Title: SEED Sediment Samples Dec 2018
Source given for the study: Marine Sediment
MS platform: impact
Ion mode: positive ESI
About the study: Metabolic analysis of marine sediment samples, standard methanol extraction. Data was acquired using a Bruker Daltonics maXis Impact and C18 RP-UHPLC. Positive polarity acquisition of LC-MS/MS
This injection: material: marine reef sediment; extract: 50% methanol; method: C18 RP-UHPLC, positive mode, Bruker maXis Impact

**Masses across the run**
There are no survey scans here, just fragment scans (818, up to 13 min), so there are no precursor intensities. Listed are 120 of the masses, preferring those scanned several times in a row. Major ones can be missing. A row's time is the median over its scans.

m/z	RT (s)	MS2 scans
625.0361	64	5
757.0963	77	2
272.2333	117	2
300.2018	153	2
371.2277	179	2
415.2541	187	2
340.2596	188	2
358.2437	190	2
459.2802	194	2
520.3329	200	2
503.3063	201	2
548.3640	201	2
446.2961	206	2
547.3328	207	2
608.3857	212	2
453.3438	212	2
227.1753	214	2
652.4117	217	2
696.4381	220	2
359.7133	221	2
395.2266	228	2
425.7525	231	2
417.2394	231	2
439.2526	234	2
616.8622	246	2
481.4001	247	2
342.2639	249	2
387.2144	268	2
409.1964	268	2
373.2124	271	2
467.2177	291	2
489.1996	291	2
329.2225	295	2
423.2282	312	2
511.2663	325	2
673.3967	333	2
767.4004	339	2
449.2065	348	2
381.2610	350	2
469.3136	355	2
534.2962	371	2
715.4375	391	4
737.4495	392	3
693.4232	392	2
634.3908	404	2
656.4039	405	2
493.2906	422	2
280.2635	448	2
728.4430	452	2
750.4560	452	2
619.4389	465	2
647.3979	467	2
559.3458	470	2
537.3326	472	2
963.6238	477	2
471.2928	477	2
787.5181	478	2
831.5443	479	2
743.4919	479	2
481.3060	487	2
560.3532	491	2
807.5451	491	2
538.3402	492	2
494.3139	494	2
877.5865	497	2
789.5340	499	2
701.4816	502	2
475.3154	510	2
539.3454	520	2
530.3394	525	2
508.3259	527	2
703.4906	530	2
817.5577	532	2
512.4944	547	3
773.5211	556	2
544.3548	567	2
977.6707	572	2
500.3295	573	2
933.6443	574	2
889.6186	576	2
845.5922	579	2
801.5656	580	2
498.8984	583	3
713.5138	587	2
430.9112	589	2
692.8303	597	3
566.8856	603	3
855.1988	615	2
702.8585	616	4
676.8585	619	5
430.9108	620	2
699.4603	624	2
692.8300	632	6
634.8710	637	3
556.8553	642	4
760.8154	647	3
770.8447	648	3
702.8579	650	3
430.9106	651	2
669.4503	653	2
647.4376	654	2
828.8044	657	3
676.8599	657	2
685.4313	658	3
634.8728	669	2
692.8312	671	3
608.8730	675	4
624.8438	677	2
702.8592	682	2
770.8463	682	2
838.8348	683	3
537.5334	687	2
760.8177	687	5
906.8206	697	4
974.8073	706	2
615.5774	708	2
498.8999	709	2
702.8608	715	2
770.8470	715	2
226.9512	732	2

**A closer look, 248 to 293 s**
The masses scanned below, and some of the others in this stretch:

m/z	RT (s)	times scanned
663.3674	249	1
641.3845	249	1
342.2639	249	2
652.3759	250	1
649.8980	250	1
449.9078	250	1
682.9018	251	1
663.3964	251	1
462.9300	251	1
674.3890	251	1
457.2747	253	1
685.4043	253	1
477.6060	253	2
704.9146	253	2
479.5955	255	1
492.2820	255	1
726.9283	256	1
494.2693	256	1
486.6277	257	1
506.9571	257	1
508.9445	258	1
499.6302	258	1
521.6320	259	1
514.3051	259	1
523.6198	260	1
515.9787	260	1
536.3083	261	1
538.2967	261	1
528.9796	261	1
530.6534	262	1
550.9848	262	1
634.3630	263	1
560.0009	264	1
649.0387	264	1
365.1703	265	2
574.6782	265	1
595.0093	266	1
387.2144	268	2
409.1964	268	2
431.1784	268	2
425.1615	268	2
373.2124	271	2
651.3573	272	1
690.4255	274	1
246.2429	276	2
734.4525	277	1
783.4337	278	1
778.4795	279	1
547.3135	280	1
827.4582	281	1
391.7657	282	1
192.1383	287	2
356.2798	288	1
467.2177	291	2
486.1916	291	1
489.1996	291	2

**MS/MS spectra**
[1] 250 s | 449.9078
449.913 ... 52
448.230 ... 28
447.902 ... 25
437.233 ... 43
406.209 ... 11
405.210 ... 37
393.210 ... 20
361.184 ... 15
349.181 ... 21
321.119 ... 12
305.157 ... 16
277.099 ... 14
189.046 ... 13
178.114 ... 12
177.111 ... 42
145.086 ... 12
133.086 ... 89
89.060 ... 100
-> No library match. No formula scored well. By mass alone: 145.086 C7H13O3+, 133.086 C6H13O3+, 89.060 C4H9O2+. Commonly read as 133.086 (polyethylene glycol unit), 89.060 (polyethylene glycol unit), though other structures fit.

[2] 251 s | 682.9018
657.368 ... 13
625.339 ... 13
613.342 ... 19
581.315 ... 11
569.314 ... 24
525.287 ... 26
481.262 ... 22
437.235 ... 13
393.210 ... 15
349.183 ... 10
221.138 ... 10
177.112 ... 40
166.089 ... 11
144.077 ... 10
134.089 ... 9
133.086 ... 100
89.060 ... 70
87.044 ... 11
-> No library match. No formula scored well. By mass alone: 144.077 C5H10N3O2+, 133.086 C6H13O3+, 89.060 C4H9O2+, 87.044 C4H7O2+. Commonly read as 133.086 (polyethylene glycol unit), 89.060 (polyethylene glycol unit), though other structures fit.

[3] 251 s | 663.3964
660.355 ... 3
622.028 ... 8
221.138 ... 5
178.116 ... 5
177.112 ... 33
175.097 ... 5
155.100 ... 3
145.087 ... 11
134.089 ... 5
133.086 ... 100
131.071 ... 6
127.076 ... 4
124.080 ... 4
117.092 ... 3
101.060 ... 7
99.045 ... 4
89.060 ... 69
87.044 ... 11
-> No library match. Ranked ion formulas (unconfirmed): C33H59O13+ 0.53. If right, neutral C33H58O13, [M+H]+. If C33H59O13+: assigned product ions: 221.138 C10H21O5+, 177.112 C8H17O4+, 175.097 C8H15O4+, 145.087 C7H13O3+, 133.086 C6H13O3+, 131.071 C6H11O3+, 127.076 C7H11O2+, 101.060 C5H9O2+, 89.060 C4H9O2+, 87.044 C4H7O2+.

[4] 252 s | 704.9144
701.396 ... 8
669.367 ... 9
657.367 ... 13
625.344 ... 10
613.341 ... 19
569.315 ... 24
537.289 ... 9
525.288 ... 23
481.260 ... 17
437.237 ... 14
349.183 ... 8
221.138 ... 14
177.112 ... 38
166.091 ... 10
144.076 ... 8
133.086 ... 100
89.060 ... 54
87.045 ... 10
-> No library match. No formula scored well. By mass alone: 133.086 C6H13O3+, 89.060 C4H9O2+, 87.045 C4H7O2+. Commonly read as 133.086 (polyethylene glycol unit), 89.060 (polyethylene glycol unit), though other structures fit.

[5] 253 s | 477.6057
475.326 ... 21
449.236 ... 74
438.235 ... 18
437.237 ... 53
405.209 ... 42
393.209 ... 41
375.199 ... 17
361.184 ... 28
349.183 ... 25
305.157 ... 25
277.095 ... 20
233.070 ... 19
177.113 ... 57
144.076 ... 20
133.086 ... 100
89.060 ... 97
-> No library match. No formula scored well. By mass alone: 133.086 C6H13O3+, 89.060 C4H9O2+. Commonly read as 133.086 (polyethylene glycol unit), 89.060 (polyethylene glycol unit), though other structures fit.

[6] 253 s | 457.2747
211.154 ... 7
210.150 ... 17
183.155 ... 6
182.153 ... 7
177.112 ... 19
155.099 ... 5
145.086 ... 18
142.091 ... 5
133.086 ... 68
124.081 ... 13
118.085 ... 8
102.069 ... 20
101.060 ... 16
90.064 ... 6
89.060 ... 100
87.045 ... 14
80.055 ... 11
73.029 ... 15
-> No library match. No formula scored well. By mass alone: 145.086 C7H13O3+, 133.086 C6H13O3+, 101.060 C5H9O2+, 89.060 C4H9O2+, 87.045 C4H7O2+, 73.029 C3H5O2+. Commonly read as 133.086 (polyethylene glycol unit), 89.060 (polyethylene glycol unit), though other structures fit.

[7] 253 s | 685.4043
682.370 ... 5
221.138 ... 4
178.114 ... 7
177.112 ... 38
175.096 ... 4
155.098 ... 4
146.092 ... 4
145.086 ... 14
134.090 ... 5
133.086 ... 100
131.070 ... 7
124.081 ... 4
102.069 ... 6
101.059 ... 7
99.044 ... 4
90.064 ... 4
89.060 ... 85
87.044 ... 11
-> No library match. No formula scored well. By mass alone: 145.086 C7H13O3+, 133.086 C6H13O3+, 131.070 C6H11O3+, 89.060 C4H9O2+, 87.044 C4H7O2+. Commonly read as 133.086 (polyethylene glycol unit), 89.060 (polyethylene glycol unit), though other structures fit.

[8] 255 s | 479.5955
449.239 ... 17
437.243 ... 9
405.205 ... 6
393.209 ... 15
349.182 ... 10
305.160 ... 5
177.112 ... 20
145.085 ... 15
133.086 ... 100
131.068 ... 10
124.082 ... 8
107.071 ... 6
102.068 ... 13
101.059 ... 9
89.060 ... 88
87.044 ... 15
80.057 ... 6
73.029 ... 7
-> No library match. No formula scored well. By mass alone: 133.086 C6H13O3+, 107.071 C4H11O3+, 89.060 C4H9O2+, 87.044 C4H7O2+. Commonly read as 133.086 (polyethylene glycol unit), 89.060 (polyethylene glycol unit), though other structures fit.

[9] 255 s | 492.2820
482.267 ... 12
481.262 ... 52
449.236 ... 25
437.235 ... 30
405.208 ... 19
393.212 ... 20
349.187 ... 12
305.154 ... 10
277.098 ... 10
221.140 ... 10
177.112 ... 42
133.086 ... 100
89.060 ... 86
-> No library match. No formula scored well. By mass alone: 133.086 C6H13O3+, 89.060 C4H9O2+. Commonly read as 133.086 (polyethylene glycol unit), 89.060 (polyethylene glycol unit), though other structures fit.

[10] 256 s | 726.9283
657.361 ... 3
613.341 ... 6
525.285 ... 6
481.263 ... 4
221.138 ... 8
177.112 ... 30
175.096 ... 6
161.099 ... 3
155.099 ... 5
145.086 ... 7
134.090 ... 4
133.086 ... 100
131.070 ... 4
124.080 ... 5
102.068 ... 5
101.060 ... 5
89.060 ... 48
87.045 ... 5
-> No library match. No formula scored well. By mass alone: 145.086 C7H13O3+, 89.060 C4H9O2+. Commonly read as 89.060 (polyethylene glycol unit), though other structures fit.

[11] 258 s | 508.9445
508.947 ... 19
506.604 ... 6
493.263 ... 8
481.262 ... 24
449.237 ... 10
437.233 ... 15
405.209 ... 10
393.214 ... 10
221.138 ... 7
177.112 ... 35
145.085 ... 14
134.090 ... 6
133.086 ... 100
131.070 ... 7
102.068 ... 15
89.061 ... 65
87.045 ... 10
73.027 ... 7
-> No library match. No formula scored well. By mass alone: 133.086 C6H13O3+, 131.070 C6H11O3+. Commonly read as 133.086 (polyethylene glycol unit), though other structures fit.

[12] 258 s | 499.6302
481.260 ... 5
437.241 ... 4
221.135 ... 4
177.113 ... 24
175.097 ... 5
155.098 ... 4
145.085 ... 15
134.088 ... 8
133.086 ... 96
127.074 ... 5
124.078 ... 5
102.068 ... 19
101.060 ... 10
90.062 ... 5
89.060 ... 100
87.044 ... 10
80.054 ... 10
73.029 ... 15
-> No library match. No formula scored well. By mass alone: 133.086 C6H13O3+, 101.060 C5H9O2+, 89.060 C4H9O2+, 87.044 C4H7O2+. Commonly read as 133.086 (polyethylene glycol unit), 89.060 (polyethylene glycol unit), though other structures fit.

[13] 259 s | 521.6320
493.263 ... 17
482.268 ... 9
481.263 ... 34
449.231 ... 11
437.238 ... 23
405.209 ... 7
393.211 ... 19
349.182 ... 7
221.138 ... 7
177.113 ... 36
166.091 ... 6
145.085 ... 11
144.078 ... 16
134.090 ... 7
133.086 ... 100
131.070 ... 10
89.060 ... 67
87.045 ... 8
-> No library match. No formula scored well. By mass alone: 133.086 C6H13O3+, 131.070 C6H11O3+, 89.060 C4H9O2+. Commonly read as 133.086 (polyethylene glycol unit), 89.060 (polyethylene glycol unit), though other structures fit.

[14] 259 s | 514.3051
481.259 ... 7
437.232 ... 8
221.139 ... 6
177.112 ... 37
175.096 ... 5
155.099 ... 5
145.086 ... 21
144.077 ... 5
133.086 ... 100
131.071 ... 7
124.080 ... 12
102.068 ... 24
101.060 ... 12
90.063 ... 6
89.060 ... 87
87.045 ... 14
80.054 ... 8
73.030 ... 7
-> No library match. No formula scored well. By mass alone: 145.086 C7H13O3+, 144.077 C5H10N3O2+, 133.086 C6H13O3+, 101.060 C5H9O2+, 89.060 C4H9O2+. Commonly read as 133.086 (polyethylene glycol unit), 89.060 (polyethylene glycol unit), though other structures fit.

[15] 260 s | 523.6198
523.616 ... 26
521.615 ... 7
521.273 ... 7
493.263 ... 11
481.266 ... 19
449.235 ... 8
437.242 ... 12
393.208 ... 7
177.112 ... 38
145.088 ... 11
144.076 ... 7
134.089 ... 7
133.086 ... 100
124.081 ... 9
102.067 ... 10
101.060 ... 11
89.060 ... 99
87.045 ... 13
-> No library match. No formula scored well. By mass alone: 101.060 C5H9O2+, 89.060 C4H9O2+, 87.045 C4H7O2+. Commonly read as 89.060 (polyethylene glycol unit), though other structures fit.

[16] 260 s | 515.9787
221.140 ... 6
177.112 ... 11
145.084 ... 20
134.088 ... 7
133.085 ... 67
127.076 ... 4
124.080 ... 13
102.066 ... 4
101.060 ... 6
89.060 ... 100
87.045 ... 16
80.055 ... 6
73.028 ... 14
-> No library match. No formula scored well. By mass alone: 101.060 C5H9O2+, 89.060 C4H9O2+, 87.045 C4H7O2+, 73.028 C3H5O2+. Commonly read as 89.060 (polyethylene glycol unit), though other structures fit.

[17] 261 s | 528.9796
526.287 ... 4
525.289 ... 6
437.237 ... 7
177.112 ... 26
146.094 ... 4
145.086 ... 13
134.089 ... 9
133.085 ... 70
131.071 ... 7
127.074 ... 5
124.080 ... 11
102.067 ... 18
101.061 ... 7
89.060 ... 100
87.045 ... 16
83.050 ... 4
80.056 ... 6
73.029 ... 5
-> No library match. No formula scored well. By mass alone: 145.086 C7H13O3+, 89.060 C4H9O2+. Commonly read as 89.060 (polyethylene glycol unit), though other structures fit.

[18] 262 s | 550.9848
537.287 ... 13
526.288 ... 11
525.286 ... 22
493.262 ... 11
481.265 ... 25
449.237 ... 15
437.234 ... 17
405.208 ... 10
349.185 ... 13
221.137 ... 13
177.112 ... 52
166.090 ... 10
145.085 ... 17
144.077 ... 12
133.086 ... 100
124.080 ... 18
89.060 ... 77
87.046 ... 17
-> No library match. No formula scored well. By mass alone: 133.086 C6H13O3+, 89.060 C4H9O2+. Commonly read as 133.086 (polyethylene glycol unit), 89.060 (polyethylene glycol unit), though other structures fit.

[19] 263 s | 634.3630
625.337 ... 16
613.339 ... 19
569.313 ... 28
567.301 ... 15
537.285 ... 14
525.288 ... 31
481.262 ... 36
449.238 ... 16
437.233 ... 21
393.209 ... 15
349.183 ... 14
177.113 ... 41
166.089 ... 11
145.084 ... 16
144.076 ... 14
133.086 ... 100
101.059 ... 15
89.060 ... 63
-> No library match. No formula scored well. By mass alone: 133.086 C6H13O3+, 101.059 C5H9O2+, 89.060 C4H9O2+. Commonly read as 133.086 (polyethylene glycol unit), 89.060 (polyethylene glycol unit), though other structures fit.

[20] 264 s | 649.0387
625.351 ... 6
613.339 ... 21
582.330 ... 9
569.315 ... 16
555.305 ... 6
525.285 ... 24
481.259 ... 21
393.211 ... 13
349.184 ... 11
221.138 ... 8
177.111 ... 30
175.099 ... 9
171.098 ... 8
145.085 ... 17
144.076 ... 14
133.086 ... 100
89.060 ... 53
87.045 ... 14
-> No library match. No formula scored well. By mass alone: 133.086 C6H13O3+, 89.060 C4H9O2+, 87.045 C4H7O2+. Commonly read as 133.086 (polyethylene glycol unit), 89.060 (polyethylene glycol unit), though other structures fit.

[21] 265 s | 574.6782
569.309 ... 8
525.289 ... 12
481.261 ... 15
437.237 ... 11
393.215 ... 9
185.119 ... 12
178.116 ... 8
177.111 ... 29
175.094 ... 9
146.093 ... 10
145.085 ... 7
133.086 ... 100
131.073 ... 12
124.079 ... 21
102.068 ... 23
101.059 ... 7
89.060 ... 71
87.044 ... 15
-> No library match. No formula scored well. By mass alone: 146.093 C5H12N3O2+, 133.086 C6H13O3+, 89.060 C4H9O2+, 87.044 C4H7O2+. Commonly read as 133.086 (polyethylene glycol unit), 89.060 (polyethylene glycol unit), though other structures fit.

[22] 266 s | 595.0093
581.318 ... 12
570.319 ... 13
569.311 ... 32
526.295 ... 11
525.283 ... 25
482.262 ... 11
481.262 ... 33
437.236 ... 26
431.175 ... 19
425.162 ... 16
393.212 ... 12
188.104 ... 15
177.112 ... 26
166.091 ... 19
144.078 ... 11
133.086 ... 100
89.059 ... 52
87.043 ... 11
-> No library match. No formula scored well. By mass alone: 133.086 C6H13O3+, 89.059 C4H9O2+. Commonly read as 133.086 (polyethylene glycol unit), 89.059 (polyethylene glycol unit), though other structures fit.

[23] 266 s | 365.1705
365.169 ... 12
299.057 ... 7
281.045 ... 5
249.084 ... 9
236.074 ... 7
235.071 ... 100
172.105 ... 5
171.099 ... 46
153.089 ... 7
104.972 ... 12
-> Likely formula C14H31O7P ([M+Na]+, ion C14H31NaO7P+). Estimated probability 0.76. Likely class: Organooxygen compounds.
Peak formulas, by exact mass: 365.169 = C14H31NaO7P+ precursor | 235.071 = C7H17NaO5P+ | 171.099 = C7H16NaO3+ | 153.089 = C7H14NaO2+ | 104.972 = H3NaO3P+

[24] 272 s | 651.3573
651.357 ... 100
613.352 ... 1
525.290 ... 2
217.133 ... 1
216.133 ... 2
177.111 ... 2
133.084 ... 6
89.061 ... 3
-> Ion formula C29H56NaO14+; adduct and structure open. This ion alone may not settle the call.

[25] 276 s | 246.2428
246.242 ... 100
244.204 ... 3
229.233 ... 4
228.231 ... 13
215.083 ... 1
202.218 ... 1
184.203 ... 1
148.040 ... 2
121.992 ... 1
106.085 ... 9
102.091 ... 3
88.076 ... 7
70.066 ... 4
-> Ion formula C14H32NO2+; adduct and structure open. A better scan would help confirm this. Estimated probability 0.98.
Peak formulas, by exact mass: 246.242 = C14H32NO2+ precursor | 228.231 = C14H30NO+ (H2O lost)

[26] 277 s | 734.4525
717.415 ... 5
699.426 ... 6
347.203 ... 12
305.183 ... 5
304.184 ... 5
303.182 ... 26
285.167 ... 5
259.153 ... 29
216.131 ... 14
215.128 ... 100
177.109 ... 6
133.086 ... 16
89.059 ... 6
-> Best ion formula, uncertain: C33H68NO16+. Estimated probability 0.90.
Peak formulas, by exact mass: 303.182 = C18H25NO3+• | 215.128 = C11H19O4+ | 133.086 = C6H13O3+ | 89.059 = C4H9O2+

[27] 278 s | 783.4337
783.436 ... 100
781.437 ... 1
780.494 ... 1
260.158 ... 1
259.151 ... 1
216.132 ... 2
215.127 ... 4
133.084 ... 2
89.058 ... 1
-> Ion formula C35H68NaO17+; adduct and structure open. This ion alone may not settle the call.

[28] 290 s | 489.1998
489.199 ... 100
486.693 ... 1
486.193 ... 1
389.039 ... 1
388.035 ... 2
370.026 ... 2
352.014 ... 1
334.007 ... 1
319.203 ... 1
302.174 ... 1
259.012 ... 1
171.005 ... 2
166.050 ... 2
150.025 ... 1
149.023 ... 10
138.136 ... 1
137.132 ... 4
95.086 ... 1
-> Likely formula C26H30N2O6 ([M+Na]+, ion C26H30N2NaO6+). This ion alone may not settle the call. Estimated probability 0.87.
Peak formulas, by exact mass: 489.199 = C26H30N2NaO6+ precursor | 302.174 = C16H25NNaO3+ | 166.050 = C8H8NO3+ | 149.023 = C8H5O3+ | 137.132 = C10H17+ | 95.086 = C7H11+

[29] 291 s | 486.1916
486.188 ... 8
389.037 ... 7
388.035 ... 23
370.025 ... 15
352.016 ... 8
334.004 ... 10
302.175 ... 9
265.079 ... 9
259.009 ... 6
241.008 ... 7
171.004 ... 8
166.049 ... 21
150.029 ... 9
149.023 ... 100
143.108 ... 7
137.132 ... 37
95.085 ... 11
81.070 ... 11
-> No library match. No formula scored well. By mass alone: 137.132 C10H17+, 95.085 C7H11+, 81.070 C6H9+.

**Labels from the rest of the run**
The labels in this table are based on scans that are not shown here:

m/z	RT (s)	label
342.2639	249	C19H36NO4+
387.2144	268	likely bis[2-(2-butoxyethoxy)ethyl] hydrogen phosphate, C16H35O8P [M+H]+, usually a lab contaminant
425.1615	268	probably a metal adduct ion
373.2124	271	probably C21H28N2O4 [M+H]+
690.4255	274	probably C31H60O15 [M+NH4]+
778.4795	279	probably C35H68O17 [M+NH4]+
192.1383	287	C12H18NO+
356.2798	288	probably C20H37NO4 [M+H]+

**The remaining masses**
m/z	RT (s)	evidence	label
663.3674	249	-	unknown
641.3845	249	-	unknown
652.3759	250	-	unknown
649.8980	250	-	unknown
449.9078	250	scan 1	unknown
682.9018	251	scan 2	unknown
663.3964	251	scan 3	unknown
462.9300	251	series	likely an ethoxylated polymer, in a series 44.026 Da apart in neutral mass
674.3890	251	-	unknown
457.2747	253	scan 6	unknown
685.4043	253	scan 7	unknown
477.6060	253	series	likely an ethoxylated polymer, in a series 44.026 Da apart in neutral mass
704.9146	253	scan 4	unknown
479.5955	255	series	likely an ethoxylated polymer, in a series 44.026 Da apart in neutral mass
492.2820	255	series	likely an ethoxylated polymer, in a series 44.026 Da apart in neutral mass
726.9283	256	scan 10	unknown
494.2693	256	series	likely an ethoxylated polymer, in a series 44.026 Da apart in neutral mass
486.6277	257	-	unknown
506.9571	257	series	likely an ethoxylated polymer, in a series 44.026 Da apart in neutral mass
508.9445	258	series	likely an ethoxylated polymer, in a series 44.026 Da apart in neutral mass
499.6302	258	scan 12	unknown
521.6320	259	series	likely an ethoxylated polymer, in a series 44.026 Da apart in neutral mass
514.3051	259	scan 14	unknown
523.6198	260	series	likely an ethoxylated polymer, in a series 44.026 Da apart in neutral mass
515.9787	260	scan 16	unknown
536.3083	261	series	likely an ethoxylated polymer, in a series 44.026 Da apart in neutral mass
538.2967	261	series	likely an ethoxylated polymer, in a series 44.026 Da apart in neutral mass
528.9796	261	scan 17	unknown
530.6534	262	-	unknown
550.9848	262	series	likely an ethoxylated polymer, in a series 44.026 Da apart in neutral mass
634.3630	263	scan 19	unknown
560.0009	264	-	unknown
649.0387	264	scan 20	unknown
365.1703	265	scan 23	probably C14H31O7P [M+Na]+
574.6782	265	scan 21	unknown
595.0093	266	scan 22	unknown
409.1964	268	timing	probably [M+Na]+ of the molecule that gives 387.2144 (C16H35O8P), usually a lab contaminant
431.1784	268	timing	probably [M+2Na-H]+ of the molecule that gives 387.2144 (C16H35O8P), usually a lab contaminant
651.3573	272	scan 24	probably C29H56NaO14+
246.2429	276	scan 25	probably C14H32NO2+
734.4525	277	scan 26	tentatively C33H68NO16+
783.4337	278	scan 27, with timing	probably [M+Na]+ of the molecule that gives 778.4795 (C35H68O17)
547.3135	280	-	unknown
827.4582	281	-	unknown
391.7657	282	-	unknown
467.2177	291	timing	probably [M+H]+ of the molecule that gives 489.1996 (C26H30N2O6)
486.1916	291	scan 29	unknown
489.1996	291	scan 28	probably C26H30N2O6 [M+Na]+

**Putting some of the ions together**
- At 268 s, 3 masses probably come from one molecule, likely bis[2-(2-butoxyethoxy)ethyl] hydrogen phosphate (C16H35O8P), usually a lab contaminant: 387.2144 [M+H]+, 409.1964 [M+Na]+ and 431.1784 [M+2Na-H]+.
- At 279 s, 2 masses probably come from one molecule, C35H68O17: 778.4795 [M+NH4]+ and 783.4337 [M+Na]+.
- At 291 s, 2 masses probably come from one molecule, C26H30N2O6: 489.1996 [M+Na]+ and 467.2177 [M+H]+.